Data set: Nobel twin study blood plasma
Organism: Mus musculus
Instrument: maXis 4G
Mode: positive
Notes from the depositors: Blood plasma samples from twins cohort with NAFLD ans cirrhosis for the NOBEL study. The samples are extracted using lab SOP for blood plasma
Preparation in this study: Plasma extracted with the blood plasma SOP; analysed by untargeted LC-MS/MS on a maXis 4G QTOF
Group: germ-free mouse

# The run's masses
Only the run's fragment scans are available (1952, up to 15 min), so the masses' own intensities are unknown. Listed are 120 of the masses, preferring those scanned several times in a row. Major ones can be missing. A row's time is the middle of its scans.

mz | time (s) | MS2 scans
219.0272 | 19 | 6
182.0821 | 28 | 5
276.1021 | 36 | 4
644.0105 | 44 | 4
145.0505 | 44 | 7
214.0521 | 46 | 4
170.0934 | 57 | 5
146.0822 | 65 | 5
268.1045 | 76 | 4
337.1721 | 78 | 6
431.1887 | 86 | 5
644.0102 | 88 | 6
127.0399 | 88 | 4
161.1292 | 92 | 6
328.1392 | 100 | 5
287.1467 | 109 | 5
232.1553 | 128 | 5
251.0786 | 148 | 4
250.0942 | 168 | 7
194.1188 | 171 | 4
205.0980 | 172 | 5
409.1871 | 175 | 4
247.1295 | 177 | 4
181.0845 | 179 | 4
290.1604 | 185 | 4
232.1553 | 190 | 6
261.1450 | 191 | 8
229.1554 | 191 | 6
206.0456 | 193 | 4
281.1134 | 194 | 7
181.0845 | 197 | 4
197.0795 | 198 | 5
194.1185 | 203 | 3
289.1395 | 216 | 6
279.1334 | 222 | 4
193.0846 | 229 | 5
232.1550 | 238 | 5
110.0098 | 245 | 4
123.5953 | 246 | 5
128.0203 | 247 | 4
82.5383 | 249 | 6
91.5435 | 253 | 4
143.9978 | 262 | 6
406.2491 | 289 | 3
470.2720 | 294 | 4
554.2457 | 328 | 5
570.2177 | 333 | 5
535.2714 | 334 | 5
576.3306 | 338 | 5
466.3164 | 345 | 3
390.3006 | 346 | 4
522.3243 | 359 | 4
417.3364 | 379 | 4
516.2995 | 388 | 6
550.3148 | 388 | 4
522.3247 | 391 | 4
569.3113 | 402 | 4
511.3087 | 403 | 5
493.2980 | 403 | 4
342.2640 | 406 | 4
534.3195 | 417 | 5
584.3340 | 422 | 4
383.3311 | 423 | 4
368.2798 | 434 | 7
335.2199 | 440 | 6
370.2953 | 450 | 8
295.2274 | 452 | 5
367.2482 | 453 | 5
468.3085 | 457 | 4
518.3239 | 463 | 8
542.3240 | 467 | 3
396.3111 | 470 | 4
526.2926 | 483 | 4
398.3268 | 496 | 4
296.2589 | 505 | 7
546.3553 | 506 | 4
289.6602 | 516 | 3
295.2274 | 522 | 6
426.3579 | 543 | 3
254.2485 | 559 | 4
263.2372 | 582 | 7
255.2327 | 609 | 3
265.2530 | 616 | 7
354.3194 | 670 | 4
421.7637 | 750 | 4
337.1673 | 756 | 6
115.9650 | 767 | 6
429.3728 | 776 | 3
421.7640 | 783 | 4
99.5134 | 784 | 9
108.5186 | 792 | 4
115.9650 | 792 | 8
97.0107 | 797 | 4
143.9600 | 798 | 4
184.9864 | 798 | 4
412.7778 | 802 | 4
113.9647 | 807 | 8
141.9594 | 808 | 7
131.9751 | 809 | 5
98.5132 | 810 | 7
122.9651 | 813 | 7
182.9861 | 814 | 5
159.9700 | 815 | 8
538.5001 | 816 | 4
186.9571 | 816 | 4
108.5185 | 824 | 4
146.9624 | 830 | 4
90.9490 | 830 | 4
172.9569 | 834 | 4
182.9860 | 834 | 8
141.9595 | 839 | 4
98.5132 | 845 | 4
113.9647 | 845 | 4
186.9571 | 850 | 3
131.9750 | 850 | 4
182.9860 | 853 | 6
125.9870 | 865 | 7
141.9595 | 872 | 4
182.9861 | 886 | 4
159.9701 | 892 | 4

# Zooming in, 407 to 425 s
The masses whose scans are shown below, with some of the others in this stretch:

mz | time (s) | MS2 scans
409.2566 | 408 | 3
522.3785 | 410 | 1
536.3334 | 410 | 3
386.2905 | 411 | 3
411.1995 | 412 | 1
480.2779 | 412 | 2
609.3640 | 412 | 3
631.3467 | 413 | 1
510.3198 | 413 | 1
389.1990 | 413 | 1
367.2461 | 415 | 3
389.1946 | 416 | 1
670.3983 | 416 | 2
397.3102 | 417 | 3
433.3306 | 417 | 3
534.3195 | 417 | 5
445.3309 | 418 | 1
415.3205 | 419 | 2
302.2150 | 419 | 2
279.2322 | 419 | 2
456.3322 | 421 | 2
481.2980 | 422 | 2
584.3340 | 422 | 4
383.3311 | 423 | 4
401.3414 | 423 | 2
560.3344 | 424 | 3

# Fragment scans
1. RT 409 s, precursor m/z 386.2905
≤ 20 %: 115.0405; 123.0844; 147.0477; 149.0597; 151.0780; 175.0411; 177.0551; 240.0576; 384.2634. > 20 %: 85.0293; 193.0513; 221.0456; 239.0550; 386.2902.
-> Low-mass fragments fit 115.0405 C5H7O3+, 85.0293 C4H5O2+.

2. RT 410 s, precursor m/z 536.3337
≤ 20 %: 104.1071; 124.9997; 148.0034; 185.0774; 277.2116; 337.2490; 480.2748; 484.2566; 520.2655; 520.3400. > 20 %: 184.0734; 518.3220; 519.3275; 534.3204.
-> Ion formula C26H51NO8P+; adduct and structure open. A better scan would help confirm this.

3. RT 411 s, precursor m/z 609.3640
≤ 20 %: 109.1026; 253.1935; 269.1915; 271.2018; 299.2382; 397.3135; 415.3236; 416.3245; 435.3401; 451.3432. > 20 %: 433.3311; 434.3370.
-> Best ion formula, uncertain: C33H53O10+. A better scan would help confirm this.

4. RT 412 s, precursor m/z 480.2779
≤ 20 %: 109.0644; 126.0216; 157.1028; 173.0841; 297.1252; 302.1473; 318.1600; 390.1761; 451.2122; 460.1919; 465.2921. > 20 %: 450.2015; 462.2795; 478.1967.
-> Best ion formula, uncertain: C26H42NO5S+. A better scan would help confirm this. Some main peaks are unassigned, so the spectrum may be mixed.

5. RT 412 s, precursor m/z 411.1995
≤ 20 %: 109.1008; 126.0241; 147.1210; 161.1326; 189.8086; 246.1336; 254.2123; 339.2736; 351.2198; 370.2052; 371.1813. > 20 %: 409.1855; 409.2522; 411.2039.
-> Best ion formula, uncertain: C19H32NaO8+. This ion alone may not settle the call.

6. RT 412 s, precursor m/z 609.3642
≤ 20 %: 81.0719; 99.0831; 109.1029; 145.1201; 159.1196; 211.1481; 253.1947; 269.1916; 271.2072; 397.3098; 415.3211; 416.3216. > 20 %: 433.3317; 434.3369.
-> Best ion formula, uncertain: C33H53O10+. A better scan would help confirm this.

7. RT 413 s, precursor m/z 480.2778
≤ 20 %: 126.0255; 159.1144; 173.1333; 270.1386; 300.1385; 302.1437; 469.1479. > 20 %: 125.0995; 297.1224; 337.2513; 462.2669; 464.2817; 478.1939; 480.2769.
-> Best ion formula, uncertain: C26H42NO5S+. A better scan would help confirm this.

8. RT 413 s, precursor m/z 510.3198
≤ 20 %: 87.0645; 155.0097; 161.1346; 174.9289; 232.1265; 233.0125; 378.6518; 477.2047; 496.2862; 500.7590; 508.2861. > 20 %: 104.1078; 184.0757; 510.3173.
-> Low-mass fragments fit 104.1078 C5H14NO+. Possible markers: 104.1078 (choline).

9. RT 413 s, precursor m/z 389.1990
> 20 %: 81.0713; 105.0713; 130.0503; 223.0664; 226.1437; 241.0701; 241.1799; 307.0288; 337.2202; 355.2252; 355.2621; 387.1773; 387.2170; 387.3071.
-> Low-mass fragments fit 130.0503 C5H8NO3+, 105.0713 C8H9+, 81.0713 C6H9+.

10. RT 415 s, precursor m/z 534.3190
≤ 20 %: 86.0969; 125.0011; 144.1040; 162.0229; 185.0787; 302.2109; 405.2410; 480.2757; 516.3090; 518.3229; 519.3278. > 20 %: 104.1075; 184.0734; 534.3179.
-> Low-mass fragments fit 104.1075 C5H14NO+, 86.0969 C5H12N+. Possible markers: 104.1075 (choline). Tentative formulas, best first: C28H44N3O7+, score 0.12.

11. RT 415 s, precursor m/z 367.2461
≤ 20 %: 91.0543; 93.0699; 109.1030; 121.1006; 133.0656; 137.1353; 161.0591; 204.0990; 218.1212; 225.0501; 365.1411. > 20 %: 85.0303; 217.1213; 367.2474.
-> Low-mass fragments fit 93.0699 C7H9+, 91.0543 C7H7+. Possible markers: 91.0543 (benzyl or tropylium).

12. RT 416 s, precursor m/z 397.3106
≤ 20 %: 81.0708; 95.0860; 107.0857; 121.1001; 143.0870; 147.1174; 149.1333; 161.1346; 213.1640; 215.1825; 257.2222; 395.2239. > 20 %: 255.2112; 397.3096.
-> Low-mass fragments fit 149.1333 C11H17+, 147.1174 C11H15+, 143.0870 C11H11+, 107.0857 C8H11+, 95.0860 C7H11+, 81.0708 C6H9+.

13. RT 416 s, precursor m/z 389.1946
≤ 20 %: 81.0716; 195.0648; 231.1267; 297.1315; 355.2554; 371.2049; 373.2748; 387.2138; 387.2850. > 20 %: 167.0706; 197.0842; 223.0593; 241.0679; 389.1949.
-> No confident match or formula.

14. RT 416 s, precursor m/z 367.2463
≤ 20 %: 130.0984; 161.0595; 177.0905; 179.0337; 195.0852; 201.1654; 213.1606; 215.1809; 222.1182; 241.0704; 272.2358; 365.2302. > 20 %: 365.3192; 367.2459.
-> No confident match or formula.

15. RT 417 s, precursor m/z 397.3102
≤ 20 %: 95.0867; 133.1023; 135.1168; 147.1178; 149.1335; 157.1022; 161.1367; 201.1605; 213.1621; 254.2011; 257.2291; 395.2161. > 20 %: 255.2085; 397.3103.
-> Ion formula C27H41O2+; adduct and structure open.

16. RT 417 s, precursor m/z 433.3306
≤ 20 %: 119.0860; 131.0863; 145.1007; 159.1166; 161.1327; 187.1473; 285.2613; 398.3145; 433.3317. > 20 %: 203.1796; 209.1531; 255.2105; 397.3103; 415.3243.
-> Ion formula C27H45O4+; adduct and structure open. A better scan would help confirm this.

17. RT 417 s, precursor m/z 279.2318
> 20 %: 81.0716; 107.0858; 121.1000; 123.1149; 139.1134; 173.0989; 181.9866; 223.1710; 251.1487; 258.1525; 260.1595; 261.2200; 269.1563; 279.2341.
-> Ion formula C18H31O2+; adduct and structure open. Some main peaks are unassigned, so the spectrum may be mixed.

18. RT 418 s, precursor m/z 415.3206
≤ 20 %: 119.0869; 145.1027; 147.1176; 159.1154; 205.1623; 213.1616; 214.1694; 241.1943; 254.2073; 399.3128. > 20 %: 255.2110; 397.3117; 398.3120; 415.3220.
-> Ion formula C27H43O3+; adduct and structure open. A better scan would help confirm this. Confidence 0.97.
Peaks: 119.0869 = C9H11+ | 145.1027 = C11H13+ | 147.1176 = C11H15+ | 397.3117 = C27H41O2+ | 415.3220 = C27H43O3+ (precursor)

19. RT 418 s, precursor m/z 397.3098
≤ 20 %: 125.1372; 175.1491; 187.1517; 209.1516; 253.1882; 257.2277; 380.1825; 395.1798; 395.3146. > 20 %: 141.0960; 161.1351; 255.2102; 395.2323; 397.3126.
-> Ion formula C27H41O2+; adduct and structure open. A better scan would help confirm this.

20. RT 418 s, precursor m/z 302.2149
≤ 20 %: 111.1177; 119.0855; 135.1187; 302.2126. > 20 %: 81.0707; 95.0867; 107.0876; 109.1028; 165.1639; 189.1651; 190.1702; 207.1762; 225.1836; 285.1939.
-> Low-mass fragments fit 111.1177 C8H15+, 95.0867 C7H11+, 81.0707 C6H9+.

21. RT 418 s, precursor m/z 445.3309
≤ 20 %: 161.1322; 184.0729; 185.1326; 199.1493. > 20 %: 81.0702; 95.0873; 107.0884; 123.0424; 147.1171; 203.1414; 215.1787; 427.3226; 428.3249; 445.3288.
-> Best ion formula, uncertain: C28H45O4+.

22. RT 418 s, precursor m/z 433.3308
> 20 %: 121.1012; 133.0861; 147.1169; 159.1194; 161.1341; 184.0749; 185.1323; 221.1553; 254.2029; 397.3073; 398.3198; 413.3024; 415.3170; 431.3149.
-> Low-mass fragments fit 161.1341 C12H17+, 121.1012 C9H13+.

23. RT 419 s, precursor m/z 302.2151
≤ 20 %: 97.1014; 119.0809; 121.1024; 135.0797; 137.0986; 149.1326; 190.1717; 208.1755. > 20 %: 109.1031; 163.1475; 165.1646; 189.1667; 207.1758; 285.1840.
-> Low-mass fragments fit 165.1646 C12H21+, 97.1014 C7H13+.

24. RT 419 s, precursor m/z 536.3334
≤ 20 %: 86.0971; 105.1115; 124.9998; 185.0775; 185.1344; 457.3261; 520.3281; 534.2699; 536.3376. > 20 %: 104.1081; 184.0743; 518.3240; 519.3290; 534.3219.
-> Best ion formula, uncertain: C26H51NO8P+. This ion alone may not settle the call. Confidence 0.63.
Peaks: 86.0971 = C5H12N+ | 104.1081 = C5H14NO+ | 124.9998 = C2H6O4P+ | 184.0743 = C5H15NO4P+ | 185.1344 = C14H17+ | 536.3376 = C26H51NO8P+ (precursor)

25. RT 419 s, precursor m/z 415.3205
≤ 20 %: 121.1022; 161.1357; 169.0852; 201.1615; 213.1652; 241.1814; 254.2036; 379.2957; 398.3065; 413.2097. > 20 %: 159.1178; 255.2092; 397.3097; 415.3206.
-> Ion C27H43O3+, likely [M+H]+ of C27H42O3; structure open.

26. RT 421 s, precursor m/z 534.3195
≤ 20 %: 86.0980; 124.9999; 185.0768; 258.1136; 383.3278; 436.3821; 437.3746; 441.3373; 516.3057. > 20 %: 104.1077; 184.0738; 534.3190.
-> Low-mass fragments fit 104.1077 C5H14NO+. Possible markers: 104.1077 (choline).

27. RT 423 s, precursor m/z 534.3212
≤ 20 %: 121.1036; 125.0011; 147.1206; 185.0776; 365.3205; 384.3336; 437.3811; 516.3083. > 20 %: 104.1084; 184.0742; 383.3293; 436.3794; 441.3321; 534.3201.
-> Ion C26H49NO8P+, likely [M+H]+ of C26H48NO8P; structure open. A better scan would help confirm this. Confidence 0.72.
Peaks: 104.1084 = C5H14NO+ | 125.0011 = C2H6O4P+ | 184.0742 = C5H15NO4P+ | 365.3205 = C20H46O3P+ | 534.3201 = C26H49NO8P+ (precursor)

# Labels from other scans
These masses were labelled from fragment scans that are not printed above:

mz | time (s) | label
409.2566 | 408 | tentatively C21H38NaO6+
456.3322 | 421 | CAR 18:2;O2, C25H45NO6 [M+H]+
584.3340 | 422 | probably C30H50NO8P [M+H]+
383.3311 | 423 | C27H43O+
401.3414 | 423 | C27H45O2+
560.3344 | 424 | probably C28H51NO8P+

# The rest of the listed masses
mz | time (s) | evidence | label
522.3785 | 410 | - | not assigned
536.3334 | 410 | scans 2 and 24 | probably C26H51NO8P+
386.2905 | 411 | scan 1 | not assigned
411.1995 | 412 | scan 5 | tentatively C19H32NaO8+
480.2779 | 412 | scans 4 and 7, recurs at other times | tentatively C26H42NO5S+ (the spectrum may be mixed) (perhaps background, or a peak's tail)
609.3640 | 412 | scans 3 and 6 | tentatively C33H53O10+
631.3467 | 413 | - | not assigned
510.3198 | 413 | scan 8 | not assigned
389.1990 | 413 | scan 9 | not assigned
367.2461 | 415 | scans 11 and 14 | not assigned
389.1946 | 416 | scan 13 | not assigned
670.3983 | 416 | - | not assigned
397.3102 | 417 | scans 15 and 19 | probably C27H41O2+
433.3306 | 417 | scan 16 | probably C27H45O4+
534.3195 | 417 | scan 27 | probably C26H48NO8P [M+H]+
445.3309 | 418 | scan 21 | tentatively C28H45O4+
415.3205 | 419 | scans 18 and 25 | probably C27H42O3 [M+H]+
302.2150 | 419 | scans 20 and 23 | not assigned
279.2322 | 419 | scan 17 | probably C18H31O2+ (the spectrum may be mixed)
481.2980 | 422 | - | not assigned